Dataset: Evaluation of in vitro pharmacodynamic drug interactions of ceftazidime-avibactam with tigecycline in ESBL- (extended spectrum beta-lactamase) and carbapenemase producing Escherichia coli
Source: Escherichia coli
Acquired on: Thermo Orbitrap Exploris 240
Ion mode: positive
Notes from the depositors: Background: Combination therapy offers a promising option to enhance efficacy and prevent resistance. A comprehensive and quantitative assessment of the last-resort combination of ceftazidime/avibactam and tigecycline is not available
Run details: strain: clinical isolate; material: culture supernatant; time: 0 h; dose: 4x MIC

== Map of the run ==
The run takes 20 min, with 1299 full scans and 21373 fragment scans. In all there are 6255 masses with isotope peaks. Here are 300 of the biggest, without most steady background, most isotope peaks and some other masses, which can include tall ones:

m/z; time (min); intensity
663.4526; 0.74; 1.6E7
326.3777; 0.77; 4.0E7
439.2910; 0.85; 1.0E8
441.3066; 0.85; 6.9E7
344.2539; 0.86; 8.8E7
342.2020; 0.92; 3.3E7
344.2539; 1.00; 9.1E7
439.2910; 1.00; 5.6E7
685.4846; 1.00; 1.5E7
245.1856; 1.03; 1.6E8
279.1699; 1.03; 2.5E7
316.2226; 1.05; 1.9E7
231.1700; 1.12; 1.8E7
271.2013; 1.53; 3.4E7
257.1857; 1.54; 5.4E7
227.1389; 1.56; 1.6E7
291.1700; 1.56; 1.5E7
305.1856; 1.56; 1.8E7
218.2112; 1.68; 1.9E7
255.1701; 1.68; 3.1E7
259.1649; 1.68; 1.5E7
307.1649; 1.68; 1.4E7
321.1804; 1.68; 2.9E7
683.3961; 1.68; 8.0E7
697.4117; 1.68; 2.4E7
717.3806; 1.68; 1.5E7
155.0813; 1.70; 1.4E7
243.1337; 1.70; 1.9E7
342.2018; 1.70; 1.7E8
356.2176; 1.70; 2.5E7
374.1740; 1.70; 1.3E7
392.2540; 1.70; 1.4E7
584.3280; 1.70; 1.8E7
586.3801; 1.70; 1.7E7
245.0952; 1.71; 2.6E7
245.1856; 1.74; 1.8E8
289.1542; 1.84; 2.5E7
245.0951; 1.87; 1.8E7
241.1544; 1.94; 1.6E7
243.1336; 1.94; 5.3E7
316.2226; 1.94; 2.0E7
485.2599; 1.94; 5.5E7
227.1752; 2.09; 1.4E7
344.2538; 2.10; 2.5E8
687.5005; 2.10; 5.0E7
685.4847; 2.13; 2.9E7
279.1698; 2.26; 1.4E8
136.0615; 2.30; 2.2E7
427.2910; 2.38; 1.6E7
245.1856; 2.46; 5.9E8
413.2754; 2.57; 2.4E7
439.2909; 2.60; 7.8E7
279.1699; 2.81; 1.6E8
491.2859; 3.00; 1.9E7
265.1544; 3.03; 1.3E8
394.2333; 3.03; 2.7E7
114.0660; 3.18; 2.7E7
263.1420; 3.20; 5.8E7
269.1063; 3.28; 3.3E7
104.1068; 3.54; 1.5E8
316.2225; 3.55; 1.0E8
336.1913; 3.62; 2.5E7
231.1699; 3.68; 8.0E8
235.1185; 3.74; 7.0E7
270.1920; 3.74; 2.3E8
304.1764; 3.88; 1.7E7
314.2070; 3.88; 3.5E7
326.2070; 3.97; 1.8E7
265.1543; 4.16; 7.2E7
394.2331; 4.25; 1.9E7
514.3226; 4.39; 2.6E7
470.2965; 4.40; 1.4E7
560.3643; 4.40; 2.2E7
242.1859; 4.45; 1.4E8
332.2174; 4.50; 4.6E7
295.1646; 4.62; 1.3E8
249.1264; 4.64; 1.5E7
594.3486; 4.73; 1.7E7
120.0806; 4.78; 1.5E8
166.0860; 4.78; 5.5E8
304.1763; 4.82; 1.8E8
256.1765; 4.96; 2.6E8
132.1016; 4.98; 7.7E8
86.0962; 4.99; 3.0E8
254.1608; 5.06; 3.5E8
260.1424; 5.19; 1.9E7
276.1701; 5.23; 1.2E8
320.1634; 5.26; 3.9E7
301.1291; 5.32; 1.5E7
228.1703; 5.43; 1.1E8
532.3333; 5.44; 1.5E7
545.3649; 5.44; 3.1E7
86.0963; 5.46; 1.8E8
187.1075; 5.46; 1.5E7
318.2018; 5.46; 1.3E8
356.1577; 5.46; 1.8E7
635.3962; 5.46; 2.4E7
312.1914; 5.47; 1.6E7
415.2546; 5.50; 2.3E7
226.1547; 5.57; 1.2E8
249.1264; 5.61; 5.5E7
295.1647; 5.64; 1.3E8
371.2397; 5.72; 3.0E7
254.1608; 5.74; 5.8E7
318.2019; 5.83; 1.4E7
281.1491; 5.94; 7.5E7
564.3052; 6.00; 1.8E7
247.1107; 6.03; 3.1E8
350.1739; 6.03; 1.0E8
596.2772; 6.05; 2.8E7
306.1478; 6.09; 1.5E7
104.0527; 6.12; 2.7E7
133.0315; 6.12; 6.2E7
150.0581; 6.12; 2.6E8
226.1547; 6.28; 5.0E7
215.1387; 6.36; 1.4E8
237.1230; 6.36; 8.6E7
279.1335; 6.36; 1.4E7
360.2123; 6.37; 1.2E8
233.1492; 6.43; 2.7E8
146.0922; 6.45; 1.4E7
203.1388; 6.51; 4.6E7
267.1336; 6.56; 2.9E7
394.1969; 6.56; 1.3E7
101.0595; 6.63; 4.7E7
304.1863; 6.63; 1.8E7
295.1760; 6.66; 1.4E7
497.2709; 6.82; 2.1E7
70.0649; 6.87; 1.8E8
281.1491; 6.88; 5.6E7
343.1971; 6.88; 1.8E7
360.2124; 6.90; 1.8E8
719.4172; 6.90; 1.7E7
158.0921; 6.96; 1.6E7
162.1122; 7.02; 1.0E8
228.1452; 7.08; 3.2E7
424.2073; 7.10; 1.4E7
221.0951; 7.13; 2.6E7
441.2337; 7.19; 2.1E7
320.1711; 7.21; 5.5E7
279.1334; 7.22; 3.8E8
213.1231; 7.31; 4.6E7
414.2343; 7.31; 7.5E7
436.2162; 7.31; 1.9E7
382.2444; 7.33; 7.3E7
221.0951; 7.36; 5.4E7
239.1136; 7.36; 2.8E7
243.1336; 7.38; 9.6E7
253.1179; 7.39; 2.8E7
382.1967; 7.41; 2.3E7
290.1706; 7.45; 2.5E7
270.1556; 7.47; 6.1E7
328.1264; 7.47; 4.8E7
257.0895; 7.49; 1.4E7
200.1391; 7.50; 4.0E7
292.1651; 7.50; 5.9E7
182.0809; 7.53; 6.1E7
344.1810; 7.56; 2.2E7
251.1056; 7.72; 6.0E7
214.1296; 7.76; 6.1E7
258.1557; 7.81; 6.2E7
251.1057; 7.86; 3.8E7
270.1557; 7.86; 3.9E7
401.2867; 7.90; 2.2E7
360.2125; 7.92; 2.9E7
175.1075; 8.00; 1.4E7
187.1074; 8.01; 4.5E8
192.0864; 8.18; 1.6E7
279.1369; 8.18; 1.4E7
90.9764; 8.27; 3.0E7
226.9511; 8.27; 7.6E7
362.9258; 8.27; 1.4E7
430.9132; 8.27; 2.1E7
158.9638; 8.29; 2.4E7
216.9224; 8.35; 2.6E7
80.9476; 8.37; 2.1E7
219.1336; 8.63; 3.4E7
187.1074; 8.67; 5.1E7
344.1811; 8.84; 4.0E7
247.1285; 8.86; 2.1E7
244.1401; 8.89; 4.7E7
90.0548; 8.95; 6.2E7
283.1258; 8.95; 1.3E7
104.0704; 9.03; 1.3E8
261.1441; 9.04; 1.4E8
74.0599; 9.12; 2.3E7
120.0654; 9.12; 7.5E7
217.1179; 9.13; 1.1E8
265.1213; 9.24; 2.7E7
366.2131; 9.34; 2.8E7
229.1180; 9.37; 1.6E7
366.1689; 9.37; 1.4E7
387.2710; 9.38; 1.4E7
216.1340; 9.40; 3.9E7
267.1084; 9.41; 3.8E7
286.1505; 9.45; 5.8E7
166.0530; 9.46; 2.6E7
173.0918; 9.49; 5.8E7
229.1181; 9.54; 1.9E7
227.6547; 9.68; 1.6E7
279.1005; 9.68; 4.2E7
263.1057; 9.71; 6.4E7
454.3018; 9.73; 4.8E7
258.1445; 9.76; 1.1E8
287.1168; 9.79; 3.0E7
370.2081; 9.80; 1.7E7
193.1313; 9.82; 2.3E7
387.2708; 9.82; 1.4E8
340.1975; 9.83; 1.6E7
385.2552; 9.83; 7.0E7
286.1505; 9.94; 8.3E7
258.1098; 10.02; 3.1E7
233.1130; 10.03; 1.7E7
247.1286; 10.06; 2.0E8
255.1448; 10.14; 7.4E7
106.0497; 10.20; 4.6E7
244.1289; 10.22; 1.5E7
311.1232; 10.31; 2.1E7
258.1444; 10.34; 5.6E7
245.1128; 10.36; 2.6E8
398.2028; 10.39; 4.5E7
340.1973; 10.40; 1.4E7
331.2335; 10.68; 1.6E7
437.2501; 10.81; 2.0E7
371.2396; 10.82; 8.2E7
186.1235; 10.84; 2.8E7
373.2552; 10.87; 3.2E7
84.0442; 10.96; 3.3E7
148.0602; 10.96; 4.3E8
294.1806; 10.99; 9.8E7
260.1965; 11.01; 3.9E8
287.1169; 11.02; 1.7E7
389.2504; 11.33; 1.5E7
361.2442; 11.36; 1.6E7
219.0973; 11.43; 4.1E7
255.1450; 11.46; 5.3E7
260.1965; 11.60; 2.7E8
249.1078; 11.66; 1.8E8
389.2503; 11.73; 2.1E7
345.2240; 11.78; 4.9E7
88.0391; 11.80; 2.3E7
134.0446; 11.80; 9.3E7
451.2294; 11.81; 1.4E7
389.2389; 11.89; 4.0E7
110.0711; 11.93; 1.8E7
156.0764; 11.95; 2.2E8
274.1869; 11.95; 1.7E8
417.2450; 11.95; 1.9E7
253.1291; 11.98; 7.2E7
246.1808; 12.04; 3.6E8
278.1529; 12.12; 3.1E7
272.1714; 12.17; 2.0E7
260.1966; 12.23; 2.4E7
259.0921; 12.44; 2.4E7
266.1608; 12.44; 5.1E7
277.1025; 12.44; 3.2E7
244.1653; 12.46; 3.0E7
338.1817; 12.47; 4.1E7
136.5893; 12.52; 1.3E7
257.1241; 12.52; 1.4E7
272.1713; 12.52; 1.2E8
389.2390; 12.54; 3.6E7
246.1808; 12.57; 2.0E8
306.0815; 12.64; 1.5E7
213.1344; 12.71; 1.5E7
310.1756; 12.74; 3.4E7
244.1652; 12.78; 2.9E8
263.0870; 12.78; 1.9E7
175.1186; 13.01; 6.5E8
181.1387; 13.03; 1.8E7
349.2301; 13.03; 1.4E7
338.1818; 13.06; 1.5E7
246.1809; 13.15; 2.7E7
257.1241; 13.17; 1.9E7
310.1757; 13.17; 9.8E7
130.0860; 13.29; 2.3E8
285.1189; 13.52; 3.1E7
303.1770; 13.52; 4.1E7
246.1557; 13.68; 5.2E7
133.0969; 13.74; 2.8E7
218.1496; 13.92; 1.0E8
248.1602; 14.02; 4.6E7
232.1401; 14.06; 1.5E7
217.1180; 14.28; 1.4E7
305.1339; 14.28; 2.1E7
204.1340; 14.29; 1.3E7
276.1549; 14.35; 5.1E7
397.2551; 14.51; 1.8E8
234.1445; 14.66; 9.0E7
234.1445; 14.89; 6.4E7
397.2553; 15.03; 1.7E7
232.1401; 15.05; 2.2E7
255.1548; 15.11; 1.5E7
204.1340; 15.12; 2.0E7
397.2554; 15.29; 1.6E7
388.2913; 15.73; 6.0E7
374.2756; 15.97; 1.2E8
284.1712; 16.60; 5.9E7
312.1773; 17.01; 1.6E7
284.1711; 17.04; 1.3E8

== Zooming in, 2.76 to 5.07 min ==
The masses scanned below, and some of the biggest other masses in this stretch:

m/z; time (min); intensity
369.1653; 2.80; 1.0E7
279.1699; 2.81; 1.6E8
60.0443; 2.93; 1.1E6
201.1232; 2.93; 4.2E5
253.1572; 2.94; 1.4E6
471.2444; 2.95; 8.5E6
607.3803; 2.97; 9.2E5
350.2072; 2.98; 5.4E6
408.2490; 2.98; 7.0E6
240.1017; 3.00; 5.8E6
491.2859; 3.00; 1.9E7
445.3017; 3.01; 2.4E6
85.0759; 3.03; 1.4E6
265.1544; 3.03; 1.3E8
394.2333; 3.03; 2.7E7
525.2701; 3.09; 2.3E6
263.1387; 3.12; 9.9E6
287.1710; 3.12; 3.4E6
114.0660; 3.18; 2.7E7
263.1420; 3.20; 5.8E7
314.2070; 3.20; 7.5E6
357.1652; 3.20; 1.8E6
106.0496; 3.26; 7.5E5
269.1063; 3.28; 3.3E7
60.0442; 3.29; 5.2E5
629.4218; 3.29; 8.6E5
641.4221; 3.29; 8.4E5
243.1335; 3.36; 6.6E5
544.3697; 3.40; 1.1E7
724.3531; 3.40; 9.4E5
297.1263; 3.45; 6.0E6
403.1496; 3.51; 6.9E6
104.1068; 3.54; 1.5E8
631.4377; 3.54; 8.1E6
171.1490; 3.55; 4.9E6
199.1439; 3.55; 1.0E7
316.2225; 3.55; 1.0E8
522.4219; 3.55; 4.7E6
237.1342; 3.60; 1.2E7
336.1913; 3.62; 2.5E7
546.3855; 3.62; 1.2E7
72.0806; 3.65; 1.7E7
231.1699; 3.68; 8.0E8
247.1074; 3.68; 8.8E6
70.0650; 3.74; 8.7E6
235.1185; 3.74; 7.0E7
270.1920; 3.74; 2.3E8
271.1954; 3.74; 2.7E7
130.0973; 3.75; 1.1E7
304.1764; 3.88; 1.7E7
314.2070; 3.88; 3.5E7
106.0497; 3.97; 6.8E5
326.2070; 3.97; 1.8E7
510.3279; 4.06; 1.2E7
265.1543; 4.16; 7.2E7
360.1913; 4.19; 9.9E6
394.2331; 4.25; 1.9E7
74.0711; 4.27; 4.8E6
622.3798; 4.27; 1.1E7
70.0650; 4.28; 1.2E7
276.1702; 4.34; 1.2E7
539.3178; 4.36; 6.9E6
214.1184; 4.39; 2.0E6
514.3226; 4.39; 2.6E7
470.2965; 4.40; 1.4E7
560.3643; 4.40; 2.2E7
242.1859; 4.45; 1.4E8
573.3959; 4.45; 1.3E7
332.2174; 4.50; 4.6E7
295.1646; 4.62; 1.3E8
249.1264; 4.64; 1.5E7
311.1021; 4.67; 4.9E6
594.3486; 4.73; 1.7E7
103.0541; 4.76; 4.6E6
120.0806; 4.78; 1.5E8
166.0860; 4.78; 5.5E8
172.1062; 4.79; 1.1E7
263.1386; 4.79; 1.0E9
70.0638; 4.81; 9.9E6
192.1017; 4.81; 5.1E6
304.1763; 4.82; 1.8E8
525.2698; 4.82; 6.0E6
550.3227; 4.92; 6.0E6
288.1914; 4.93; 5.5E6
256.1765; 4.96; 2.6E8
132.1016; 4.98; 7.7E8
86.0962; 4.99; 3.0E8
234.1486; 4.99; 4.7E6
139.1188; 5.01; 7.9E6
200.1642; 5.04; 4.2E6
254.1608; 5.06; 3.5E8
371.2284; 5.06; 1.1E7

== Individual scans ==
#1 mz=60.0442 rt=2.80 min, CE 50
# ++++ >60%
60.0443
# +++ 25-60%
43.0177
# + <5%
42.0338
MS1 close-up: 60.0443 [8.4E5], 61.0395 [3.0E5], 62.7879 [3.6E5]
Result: The ion is C2H6NO+. Confidence 1.00. Class: Carboximidic acids and derivatives. Possibly formed in the source.
Assigned peaks: 60.0443 C2H6NO+ (precursor); 43.0177 C2H3O+ (NH3 lost); 42.0338 C2H4N+ (H2O lost)

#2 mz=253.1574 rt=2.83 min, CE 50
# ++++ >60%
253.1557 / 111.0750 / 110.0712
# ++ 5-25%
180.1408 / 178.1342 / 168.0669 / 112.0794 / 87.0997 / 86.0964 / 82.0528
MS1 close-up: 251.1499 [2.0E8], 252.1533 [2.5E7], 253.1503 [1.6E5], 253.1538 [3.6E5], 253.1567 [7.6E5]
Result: Small ions: 86.0964 C5H12N+. Commonly read as 86.0964 (leucine or isoleucine immonium), though other structures fit.

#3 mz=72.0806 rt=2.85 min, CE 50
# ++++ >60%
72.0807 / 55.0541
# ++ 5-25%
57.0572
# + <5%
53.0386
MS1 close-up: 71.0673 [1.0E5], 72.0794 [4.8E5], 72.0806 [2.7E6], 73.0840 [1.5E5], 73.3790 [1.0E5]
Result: The ion is C4H10N+. Possibly formed in the source. Confidence 1.00.
Assigned peaks: 72.0807 C4H10N+ (precursor); 55.0541 C4H7+ (NH3 lost)

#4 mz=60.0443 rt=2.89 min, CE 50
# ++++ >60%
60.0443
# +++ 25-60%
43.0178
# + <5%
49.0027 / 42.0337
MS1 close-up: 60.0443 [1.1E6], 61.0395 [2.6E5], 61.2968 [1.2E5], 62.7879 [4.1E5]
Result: The ion is C2H6NO+. Possibly formed in the source. Confidence 1.00.
Assigned peaks: 60.0443 C2H6NO+ (precursor); 43.0178 C2H3O+ (NH3 lost); 42.0337 C2H4N+ (H2O lost)

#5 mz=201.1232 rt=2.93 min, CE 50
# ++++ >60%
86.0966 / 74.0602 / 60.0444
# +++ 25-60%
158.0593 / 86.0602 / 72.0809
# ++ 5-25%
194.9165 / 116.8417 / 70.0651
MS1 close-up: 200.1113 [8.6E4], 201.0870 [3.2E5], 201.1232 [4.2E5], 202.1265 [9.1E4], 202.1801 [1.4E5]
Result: The ion is C9H17N2O3+. Confidence 1.00.
Assigned peaks: 86.0966 C5H12N+ (C4H5NO3 lost); 86.0602 C4H8NO+ (C5H9NO2 lost); 74.0602 C3H8NO+ (C6H9NO2 lost); 72.0809 C4H10N+ (C5H7NO3 lost); 70.0651 C4H8N+ (C5H9NO3 lost); 60.0444 C2H6NO+ (C7H11NO2 lost)

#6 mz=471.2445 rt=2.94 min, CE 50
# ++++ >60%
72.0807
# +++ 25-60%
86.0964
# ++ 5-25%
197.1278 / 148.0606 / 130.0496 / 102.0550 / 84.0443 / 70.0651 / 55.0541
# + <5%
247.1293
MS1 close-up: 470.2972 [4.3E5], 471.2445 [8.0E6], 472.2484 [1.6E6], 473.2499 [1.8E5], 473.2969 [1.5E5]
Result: The ion is C21H35N4O8+. Confidence 0.90.
Assigned peaks: 247.1293 C10H19N2O5+; 197.1278 C10H17N2O2+; 148.0606 C5H10NO4+; 130.0496 C5H8NO3+; 102.0550 C4H8NO2+; 86.0964 C5H12N+; 84.0443 C4H6NO+; 72.0807 C4H10N+; 70.0651 C4H8N+; 55.0541 C4H7+

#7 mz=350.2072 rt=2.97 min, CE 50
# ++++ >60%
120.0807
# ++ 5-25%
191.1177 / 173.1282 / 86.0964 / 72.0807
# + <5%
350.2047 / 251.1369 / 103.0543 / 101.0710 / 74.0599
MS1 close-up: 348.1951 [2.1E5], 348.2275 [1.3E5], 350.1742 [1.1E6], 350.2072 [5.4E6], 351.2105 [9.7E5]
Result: C18H28N3O4+; most likely C18H27N3O4 as [M+H]+. No structure assigned. Confidence 0.99.
Assigned peaks: 350.2047 C18H28N3O4+ (precursor); 191.1177 C11H15N2O+ (C7H13NO3 lost); 173.1282 C8H17N2O2+ (C10H11NO2 lost); 120.0807 C8H10N+; 86.0964 C5H12N+; 72.0807 C4H10N+
Structure candidates for C18H27N3O4 [M+H]+, most likely first: 0.11 Ala-Phe-Leu, CC(C)CC(NC(=O)C(Cc1ccccc1)NC(=O)C(C)N)C(=O)O; 0.06 Ala-Phe-Ile, CCC(C)C(NC(=O)C(Cc1ccccc1)NC(=O)C(C)N)C(=O)O; 0.83 other

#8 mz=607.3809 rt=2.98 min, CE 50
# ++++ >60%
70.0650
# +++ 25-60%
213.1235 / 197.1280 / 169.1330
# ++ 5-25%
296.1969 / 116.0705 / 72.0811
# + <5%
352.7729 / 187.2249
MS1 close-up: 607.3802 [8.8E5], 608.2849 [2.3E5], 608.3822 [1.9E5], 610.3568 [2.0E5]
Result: [M+H]+ of C30H50N6O7; a weak lead is CC(C)C(NC(=O)C1CCCN1)C(=O)NC(C(=O)NC(C(=O)N1CCCC1C(=O)N1CCCC1C(=O)O)C(C)C)C(C)C or something close to it. Confidence 0.60. Class: Polypeptides.
Assigned peaks: 296.1969 C15H26N3O3+; 213.1235 C10H17N2O3+; 197.1280 C10H17N2O2+; 169.1330 C9H17N2O+; 116.0705 C5H10NO2+; 72.0811 C4H10N+; 70.0650 C4H8N+

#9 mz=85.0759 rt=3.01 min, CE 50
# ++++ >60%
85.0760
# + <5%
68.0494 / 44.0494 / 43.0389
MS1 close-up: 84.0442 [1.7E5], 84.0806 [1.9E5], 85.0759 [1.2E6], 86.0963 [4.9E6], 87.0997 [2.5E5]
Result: C4H9N2+; most likely C4H8N2 as [M+H]+. No structure assigned. Confidence 0.99.
Assigned peaks: 85.0760 C4H9N2+ (precursor); 68.0494 C4H6N+ (NH3 lost); 44.0494 C2H6N+ (C2H3N lost)

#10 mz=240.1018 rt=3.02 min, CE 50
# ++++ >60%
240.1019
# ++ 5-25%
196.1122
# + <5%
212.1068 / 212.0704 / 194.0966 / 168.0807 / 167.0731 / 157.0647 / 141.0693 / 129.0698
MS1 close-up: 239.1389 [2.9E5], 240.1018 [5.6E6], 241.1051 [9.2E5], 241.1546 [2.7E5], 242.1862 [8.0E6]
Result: The ion is C15H14NO2+. Confidence 0.99.
Assigned peaks: 240.1019 C15H14NO2+ (precursor); 212.1068 C14H14NO+ (CO lost); 212.0704 C13H10NO2+ (C2H4 lost); 196.1122 C14H14N+ (CO2 lost); 194.0966 C14H12N+ (CH2O2 lost); 168.0807 C12H10N+ (C3H4O2 lost); 167.0731 C12H9N+•; 157.0647 C11H9O+ (C4H5NO lost); 141.0693 C11H9+ (C4H5NO2 lost); 129.0698 C10H9+ (C5H5NO2 lost)

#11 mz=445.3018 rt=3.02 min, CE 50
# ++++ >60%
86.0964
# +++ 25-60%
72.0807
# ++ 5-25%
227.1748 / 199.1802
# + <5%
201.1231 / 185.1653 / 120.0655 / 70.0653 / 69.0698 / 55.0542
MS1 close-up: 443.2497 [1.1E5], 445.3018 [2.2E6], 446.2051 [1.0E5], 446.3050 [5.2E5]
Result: C21H41N4O6+; most likely C21H40N4O6 as [M+H]+. No structure assigned. Confidence 0.99.
Assigned peaks: 227.1748 C12H23N2O2+; 199.1802 C11H23N2O+; 86.0964 C5H12N+; 72.0807 C4H10N+

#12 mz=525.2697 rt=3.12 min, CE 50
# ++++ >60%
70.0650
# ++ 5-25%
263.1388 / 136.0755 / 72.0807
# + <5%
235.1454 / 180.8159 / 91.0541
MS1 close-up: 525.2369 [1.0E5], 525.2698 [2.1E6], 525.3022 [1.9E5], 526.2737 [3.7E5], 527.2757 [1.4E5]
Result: The ion is C28H37N4O6+. Confidence 0.97.
Assigned peaks: 263.1388 C14H19N2O3+; 136.0755 C8H10NO+; 72.0807 C4H10N+; 70.0650 C4H8N+
Structure candidates, most likely first: 0.08 CC(C)C(NC(=O)C(N)Cc1ccc(O)cc1)C(=O)N1CCCC1C(=O)NC(Cc1ccccc1)C(=O)O as [M+H]+ (in silico); 0.04 Prolylyphenylalanine, O=C(O)C(Cc1ccccc1)NC(=O)C1CCCN1 as [2M+H]+; 0.88 other

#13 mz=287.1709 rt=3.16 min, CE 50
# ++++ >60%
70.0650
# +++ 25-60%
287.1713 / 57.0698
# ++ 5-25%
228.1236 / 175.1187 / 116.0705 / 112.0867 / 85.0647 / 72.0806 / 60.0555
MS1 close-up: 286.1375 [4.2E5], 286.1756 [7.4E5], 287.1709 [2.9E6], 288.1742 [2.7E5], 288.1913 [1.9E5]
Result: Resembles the [M+H]+ spectrum of Arg-C5:0 (CCCCC(=O)NC(CCCNC(=N)N)C(=O)O, m/z 259.1765); the precursor differs by +CO. Ion C12H23N4O4+, neutral C12H22N4O4. Treat the relationship as a lead only.
Assigned peaks: 287.1713 C12H23N4O4+ (precursor); 228.1236 C11H18NO4+ (CH5N3 lost); 175.1187 C6H15N4O2+ (C6H8O2 lost); 116.0705 C5H10NO2+ (C7H13N3O2 lost); 112.0867 C5H10N3+ (C7H13NO4 lost); 85.0647 C5H9O+; 72.0806 C4H10N+; 70.0650 C4H8N+; 57.0698 C4H9+

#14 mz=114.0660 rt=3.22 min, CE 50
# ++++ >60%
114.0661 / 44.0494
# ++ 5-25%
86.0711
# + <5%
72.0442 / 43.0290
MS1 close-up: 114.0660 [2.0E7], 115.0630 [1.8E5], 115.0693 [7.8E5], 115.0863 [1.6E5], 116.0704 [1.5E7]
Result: [M+H]+ of C4H7N3O, probably Creatinine, CN1CC(=O)NC1=N. Confidence 0.71.
Assigned peaks: 114.0661 C4H8N3O+ (precursor); 86.0711 C3H8N3+ (CO lost); 44.0494 C2H6N+ (C2H2N2O lost)
Structure candidates for C4H7N3O [M+H]+, most likely first: 0.71 Creatinine, CN1CC(=O)NC1=N; 0.29 other

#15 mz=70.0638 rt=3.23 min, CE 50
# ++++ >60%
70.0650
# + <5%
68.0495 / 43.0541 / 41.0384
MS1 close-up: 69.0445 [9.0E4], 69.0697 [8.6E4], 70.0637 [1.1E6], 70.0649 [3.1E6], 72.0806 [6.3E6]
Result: Best ion formula, uncertain: C4H8N+. Confidence 0.88.
Assigned peaks: 70.0650 C4H8N+ (precursor); 43.0541 C3H7+ (HCN lost); 41.0384 C3H5+ (CH3N lost)

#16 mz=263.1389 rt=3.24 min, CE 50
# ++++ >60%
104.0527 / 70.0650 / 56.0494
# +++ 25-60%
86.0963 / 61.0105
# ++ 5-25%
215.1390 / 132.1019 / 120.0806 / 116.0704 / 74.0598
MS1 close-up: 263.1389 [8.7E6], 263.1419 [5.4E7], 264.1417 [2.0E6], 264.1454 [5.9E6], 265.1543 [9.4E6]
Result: Best ion formula, uncertain: C14H19N2O3+. Possibly formed in the source. Confidence 0.82. The spectrum may be mixed.
Assigned peaks: 132.1019 C6H14NO2+ (C8H5NO lost); 120.0806 C8H10N+ (C6H9NO3 lost); 116.0704 C5H10NO2+ (C9H9NO lost); 86.0963 C5H12N+ (C9H7NO3 lost); 74.0598 C3H8NO+ (C11H11NO2 lost); 70.0650 C4H8N+ (C10H11NO3 lost); 56.0494 C3H6N+

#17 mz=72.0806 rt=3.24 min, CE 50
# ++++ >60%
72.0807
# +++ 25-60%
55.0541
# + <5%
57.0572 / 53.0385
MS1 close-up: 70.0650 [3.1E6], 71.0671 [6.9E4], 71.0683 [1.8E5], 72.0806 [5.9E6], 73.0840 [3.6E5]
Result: The ion is C4H10N+. Confidence 1.00.
Assigned peaks: 72.0807 C4H10N+ (precursor); 55.0541 C4H7+ (NH3 lost)

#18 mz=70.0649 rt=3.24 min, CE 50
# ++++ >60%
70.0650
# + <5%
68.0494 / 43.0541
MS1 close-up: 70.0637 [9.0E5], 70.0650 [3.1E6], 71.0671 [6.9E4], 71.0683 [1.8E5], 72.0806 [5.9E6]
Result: The ion is C4H8N+. Possibly formed in the source. Confidence 0.99.
Assigned peaks: 70.0650 C4H8N+ (precursor); 43.0541 C3H7+ (HCN lost)

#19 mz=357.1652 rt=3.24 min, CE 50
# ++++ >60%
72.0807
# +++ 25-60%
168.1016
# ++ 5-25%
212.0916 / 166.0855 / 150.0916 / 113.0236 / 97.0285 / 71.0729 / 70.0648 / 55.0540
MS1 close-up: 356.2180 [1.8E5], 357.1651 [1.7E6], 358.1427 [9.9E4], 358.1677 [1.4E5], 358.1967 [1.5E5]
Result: Best ion formula, uncertain: C16H25N2O7+. Confidence 0.63.
Assigned peaks: 212.0916 C10H14NO4+ (C6H11NO3 lost); 168.1016 C9H14NO2+ (C7H11NO5 lost); 166.0855 C9H12NO2+ (C7H13NO5 lost); 150.0916 C9H12NO+; 113.0236 C5H5O3+; 97.0285 C5H5O2+; 72.0807 C4H10N+; 70.0648 C4H8N+; 55.0540 C4H7+

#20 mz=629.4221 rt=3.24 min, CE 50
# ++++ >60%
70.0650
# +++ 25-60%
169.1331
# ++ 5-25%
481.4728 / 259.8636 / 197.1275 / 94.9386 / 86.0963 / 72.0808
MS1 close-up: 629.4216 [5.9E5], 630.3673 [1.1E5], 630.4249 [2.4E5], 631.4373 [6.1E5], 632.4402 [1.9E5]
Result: Best ion formula, uncertain: C30H57N6O8+. The call may need more than this one scan. Confidence 0.80.
Assigned peaks: 197.1275 C10H17N2O2+; 169.1331 C9H17N2O+; 86.0963 C5H12N+; 72.0808 C4H10N+; 70.0650 C4H8N+

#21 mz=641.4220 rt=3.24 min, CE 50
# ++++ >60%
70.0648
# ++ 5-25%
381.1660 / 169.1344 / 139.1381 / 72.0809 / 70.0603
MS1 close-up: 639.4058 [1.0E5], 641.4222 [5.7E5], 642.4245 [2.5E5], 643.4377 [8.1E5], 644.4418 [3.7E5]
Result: Small ions: 72.0809 C4H10N+, 70.0648 C4H8N+. Commonly read as 70.0648 (proline immonium), though other structures fit.

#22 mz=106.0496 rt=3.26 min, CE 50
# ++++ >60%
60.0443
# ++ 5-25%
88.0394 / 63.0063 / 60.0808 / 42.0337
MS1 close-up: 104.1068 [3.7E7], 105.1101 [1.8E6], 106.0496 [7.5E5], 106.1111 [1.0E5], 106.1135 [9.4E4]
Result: [M+H]+ of C3H7NO3; a weak lead is SERINE, NC(CO)C(=O)O or something close to it. Confidence 0.52. Class: Carboxylic acids and derivatives.
Assigned peaks: 88.0394 C3H6NO2+ (H2O lost); 60.0443 C2H6NO+ (CH2O2 lost); 42.0337 C2H4N+ (CH2O2 + H2O lost)
Structure candidates for C3H7NO3 [M+H]+, most likely first: 0.42 SERINE, NC(CO)C(=O)O; 0.58 other

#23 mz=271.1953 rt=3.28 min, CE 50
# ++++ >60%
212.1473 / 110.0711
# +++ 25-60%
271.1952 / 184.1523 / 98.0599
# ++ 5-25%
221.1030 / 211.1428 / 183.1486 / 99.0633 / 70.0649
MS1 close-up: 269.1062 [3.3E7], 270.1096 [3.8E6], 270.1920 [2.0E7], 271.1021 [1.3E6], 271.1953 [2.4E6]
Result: Best ion formula, uncertain: C12H24N5O2+. The selected precursor is its M+1 isotope peak.

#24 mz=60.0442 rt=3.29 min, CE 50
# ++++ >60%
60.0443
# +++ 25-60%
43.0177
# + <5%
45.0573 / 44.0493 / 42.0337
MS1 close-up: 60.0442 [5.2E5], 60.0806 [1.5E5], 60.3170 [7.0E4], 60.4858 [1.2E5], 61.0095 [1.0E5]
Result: The ion is C2H6NO+. Confidence 1.00. Class: Carboximidic acids and derivatives. Possibly formed in the source.
Assigned peaks: 60.0443 C2H6NO+ (precursor); 43.0177 C2H3O+ (NH3 lost); 42.0337 C2H4N+ (H2O lost)

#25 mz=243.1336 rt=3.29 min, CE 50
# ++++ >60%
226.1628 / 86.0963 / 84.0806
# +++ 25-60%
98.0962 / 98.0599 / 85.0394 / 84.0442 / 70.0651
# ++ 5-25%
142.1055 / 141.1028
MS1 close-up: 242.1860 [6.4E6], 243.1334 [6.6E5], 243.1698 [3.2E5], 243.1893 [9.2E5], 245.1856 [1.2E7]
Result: C11H19N2O4+; most likely C11H18N2O4 as [M+H]+. No structure assigned. Confidence 0.74. Class: Carboxylic acids and derivatives. The spectrum may be mixed.
Assigned peaks: 141.1028 C7H13N2O+ (C4H6O3 lost); 98.0962 C6H12N+ (C5H7NO4 lost); 98.0599 C5H8NO+ (C6H11NO3 lost); 86.0963 C5H12N+ (C6H7NO4 lost); 85.0394 C3H5N2O+ (C8H14O3 lost); 84.0806 C5H10N+ (C6H9NO4 lost); 84.0442 C4H6NO+ (C7H13NO3 lost); 70.0651 C4H8N+ (C7H11NO4 lost)

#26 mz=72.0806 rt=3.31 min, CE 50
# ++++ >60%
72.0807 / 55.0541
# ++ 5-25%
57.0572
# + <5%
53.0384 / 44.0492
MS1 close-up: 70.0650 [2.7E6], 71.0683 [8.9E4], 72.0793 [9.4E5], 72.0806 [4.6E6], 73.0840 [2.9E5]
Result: The ion is C4H10N+. Confidence 1.00.
Assigned peaks: 72.0807 C4H10N+ (precursor); 55.0541 C4H7+ (NH3 lost)

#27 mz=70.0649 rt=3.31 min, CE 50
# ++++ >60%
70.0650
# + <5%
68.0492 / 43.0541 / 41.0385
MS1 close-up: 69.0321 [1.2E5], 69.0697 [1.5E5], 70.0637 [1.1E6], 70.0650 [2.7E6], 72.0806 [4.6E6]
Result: The ion is C4H8N+. Possibly formed in the source. Confidence 0.99.
Assigned peaks: 70.0650 C4H8N+ (precursor); 43.0541 C3H7+ (HCN lost); 41.0385 C3H5+ (CH3N lost)

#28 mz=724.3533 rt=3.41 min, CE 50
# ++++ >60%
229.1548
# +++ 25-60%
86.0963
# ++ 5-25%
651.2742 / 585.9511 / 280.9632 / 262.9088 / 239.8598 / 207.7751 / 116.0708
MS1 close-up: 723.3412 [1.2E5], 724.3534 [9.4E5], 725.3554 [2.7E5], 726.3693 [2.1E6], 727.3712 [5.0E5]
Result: Small ions: 116.0708 C5H10NO2+, 86.0963 C5H12N+. Commonly read as 86.0963 (leucine or isoleucine immonium), though other structures fit.

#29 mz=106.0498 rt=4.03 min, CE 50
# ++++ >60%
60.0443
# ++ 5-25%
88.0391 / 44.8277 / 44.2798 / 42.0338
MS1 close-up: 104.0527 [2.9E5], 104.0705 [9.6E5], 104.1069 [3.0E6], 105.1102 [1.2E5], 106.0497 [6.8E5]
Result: [M+H]+ of C3H7NO3; a weak lead is SERINE, NC(CO)C(=O)O or something close to it. Confidence 0.53. Class: Carboxylic acids and derivatives.
Assigned peaks: 88.0391 C3H6NO2+ (H2O lost); 60.0443 C2H6NO+ (CH2O2 lost); 42.0338 C2H4N+ (CH2O2 + H2O lost)
Structure candidates for C3H7NO3 [M+H]+, most likely first: 0.42 SERINE, NC(CO)C(=O)O; 0.58 other

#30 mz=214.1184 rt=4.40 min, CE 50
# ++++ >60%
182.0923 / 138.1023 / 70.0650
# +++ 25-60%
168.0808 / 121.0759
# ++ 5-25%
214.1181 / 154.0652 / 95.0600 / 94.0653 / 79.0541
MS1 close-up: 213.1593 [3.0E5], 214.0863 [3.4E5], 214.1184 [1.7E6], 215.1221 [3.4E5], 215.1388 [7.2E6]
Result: C9H16N3O3+; most likely C9H15N3O3 as [M+H]+. No structure assigned. Confidence 0.87. Class: Carboxylic acids and derivatives.
Assigned peaks: 214.1181 C9H16N3O3+ (precursor); 182.0923 C8H12N3O2+ (CH4O lost); 138.1023 C7H12N3+ (C2H4O3 lost); 121.0759 C7H9N2+ (C2H7NO3 lost); 95.0600 C5H7N2+ (C4H9NO3 lost); 94.0653 C6H8N+ (C3H8N2O3 lost); 79.0541 C6H7+ (C3H9N3O3 lost); 70.0650 C4H8N+ (C5H8N2O3 lost)

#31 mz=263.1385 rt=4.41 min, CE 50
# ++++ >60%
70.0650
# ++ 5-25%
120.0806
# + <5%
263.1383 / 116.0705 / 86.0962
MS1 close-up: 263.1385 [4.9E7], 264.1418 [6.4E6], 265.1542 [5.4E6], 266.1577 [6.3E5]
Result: [M+H]+ of C14H18N2O3; a weak lead is Prolylyphenylalanine, O=C(O)C(Cc1ccccc1)NC(=O)C1CCCN1 or something close to it. Confidence 0.58.
Assigned peaks: 263.1383 C14H19N2O3+ (precursor); 120.0806 C8H10N+ (C6H9NO3 lost); 116.0705 C5H10NO2+ (C9H9NO lost); 70.0650 C4H8N+ (C10H11NO3 lost)

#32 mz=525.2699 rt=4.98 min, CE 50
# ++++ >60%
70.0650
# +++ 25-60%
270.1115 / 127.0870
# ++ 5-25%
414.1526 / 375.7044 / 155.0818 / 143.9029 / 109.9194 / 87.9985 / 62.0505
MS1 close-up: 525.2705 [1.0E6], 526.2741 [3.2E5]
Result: This mass peaks at the same time as that of scan 31, and the two masses fit one molecule, C14H18N2O3, as [M+H]+ there and [2M+H]+ here. That would make the ion C28H37N4O6+.
Assigned peaks: 414.1526 C20H22N4O6+•; 270.1115 C16H16NO3+; 155.0818 C7H11N2O2+; 127.0870 C6H11N2O+; 70.0650 C4H8N+

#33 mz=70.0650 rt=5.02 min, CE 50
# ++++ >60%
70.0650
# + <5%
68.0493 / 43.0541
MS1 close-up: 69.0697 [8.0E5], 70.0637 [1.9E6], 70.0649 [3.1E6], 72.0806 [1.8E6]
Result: The ion is C4H8N+. Confidence 0.99.
Assigned peaks: 70.0650 C4H8N+ (precursor); 43.0541 C3H7+ (HCN lost)

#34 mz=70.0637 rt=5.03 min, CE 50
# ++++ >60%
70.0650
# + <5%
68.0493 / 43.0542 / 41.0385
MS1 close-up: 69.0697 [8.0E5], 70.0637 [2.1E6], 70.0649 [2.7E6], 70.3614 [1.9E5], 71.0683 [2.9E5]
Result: Best ion formula, uncertain: C4H8N+. Confidence 0.88.
Assigned peaks: 70.0650 C4H8N+ (precursor); 43.0542 C3H7+ (HCN lost); 41.0385 C3H5+ (CH3N lost)

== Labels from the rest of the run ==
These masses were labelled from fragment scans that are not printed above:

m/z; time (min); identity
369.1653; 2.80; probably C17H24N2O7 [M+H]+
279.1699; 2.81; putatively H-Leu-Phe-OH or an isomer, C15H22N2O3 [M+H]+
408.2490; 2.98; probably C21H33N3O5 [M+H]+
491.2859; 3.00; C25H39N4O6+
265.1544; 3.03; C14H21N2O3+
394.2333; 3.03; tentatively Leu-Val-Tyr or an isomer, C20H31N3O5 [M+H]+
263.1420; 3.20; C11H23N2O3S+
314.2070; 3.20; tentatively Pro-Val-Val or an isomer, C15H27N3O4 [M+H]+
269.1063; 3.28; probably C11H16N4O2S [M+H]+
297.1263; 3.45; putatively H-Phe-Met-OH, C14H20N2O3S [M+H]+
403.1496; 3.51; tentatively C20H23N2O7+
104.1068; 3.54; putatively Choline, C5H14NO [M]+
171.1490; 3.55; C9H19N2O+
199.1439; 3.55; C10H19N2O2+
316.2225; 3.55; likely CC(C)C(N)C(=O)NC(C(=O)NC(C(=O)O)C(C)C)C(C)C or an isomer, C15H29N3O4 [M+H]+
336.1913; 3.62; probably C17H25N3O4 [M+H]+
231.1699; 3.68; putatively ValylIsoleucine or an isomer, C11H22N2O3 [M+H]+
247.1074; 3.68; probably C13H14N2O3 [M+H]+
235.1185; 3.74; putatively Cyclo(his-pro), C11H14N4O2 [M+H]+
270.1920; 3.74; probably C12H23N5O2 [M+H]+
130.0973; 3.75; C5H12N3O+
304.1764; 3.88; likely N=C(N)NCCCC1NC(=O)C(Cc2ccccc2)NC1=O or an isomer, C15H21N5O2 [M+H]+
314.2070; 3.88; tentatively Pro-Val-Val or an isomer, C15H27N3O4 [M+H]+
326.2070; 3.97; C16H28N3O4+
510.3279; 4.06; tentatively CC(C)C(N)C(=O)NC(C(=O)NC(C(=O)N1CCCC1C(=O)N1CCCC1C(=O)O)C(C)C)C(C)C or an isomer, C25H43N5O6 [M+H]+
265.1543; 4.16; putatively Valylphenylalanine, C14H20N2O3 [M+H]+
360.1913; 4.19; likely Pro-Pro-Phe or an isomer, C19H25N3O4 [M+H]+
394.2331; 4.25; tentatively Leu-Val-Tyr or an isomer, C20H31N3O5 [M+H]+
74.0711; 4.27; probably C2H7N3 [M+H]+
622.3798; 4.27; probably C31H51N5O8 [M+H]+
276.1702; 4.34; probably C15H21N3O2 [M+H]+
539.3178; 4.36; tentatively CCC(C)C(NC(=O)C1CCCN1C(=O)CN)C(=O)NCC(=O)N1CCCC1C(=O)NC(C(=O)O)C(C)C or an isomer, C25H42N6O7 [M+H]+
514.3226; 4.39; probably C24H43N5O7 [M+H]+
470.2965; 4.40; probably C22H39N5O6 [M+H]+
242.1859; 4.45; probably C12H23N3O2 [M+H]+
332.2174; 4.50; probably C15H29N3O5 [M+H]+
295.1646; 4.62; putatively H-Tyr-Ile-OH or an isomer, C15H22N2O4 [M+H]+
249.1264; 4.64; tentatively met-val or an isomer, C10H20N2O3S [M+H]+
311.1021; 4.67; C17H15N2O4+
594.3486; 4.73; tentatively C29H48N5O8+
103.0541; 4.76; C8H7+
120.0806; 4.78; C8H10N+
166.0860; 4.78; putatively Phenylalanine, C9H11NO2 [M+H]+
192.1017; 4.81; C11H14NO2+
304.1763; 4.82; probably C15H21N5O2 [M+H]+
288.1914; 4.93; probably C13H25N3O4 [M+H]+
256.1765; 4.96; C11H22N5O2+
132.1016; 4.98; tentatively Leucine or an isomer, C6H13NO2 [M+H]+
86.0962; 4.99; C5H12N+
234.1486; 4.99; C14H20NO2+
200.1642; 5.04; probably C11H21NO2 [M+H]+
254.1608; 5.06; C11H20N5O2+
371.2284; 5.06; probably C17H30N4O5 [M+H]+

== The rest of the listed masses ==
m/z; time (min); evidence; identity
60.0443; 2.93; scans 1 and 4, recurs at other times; C2H6NO+ (perhaps background, or a peak's tail)
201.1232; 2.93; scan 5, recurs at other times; C9H17N2O3+ (perhaps background, or a peak's tail)
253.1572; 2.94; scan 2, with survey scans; probably an isotope peak of 251.1499
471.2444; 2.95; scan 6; C21H35N4O8+
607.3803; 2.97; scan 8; tentatively CC(C)C(NC(=O)C1CCCN1)C(=O)NC(C(=O)NC(C(=O)N1CCCC1C(=O)N1CCCC1C(=O)O)C(C)C)C(C)C or an isomer, C30H50N6O7 [M+H]+
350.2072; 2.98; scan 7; probably C18H27N3O4 [M+H]+
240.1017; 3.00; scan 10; C15H14NO2+
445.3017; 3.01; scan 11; probably C21H40N4O6 [M+H]+
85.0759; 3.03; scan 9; probably C4H8N2 [M+H]+
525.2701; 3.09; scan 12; C28H37N4O6+
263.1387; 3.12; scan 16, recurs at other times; tentatively C14H19N2O3+ (the spectrum may be mixed) (perhaps background, or a peak's tail)
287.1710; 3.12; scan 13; probably C12H22N4O4 [M+H]+
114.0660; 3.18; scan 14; likely Creatinine, C4H7N3O [M+H]+
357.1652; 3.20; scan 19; tentatively C16H25N2O7+
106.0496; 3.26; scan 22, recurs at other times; tentatively SERINE or an isomer, C3H7NO3 [M+H]+ (perhaps background, or a peak's tail)
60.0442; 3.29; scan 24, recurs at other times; C2H6NO+ (perhaps background, or a peak's tail)
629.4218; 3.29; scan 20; tentatively C30H57N6O8+
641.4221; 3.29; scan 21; unknown
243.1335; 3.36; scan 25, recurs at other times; probably C11H18N2O4 [M+H]+ (the spectrum may be mixed) (perhaps background, or a peak's tail)
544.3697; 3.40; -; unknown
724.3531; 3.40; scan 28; unknown
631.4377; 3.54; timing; probably [2M+H]+ of the molecule that gives 316.2225 (likely CC(C)C(N)C(=O)NC(C(=O)NC(C(=O)O)C(C)C)C(C)C or an isomer)
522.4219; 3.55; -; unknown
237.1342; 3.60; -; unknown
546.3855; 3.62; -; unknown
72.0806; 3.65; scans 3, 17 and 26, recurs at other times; C4H10N+ (perhaps background, or a peak's tail)
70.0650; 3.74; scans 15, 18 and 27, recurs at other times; tentatively C4H8N+ (perhaps background, or a peak's tail)
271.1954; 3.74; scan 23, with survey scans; probably an isotope peak of 270.1920
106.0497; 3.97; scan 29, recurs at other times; tentatively SERINE or an isomer, C3H7NO3 [M+H]+ (perhaps background, or a peak's tail)
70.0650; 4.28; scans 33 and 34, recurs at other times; C4H8N+ (perhaps background, or a peak's tail)
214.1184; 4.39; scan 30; probably C9H15N3O3 [M+H]+
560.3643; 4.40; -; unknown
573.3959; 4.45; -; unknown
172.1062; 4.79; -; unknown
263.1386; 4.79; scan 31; tentatively Prolylyphenylalanine or an isomer, C14H18N2O3 [M+H]+
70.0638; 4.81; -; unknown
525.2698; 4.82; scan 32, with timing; probably [2M+H]+ of the molecule that gives 263.1386 (tentatively Prolylyphenylalanine or an isomer)
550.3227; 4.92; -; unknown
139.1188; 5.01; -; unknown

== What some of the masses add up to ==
- At 3.55 min, 2 masses probably come from one molecule, likely CC(C)C(N)C(=O)NC(C(=O)NC(C(=O)O)C(C)C)C(C)C or an isomer (C15H29N3O4): 316.2225 [M+H]+ and 631.4377 [2M+H]+.
- At 4.79 min, 2 masses probably come from one molecule, tentatively Prolylyphenylalanine or an isomer (C14H18N2O3): 263.1386 [M+H]+ and 525.2698 [2M+H]+.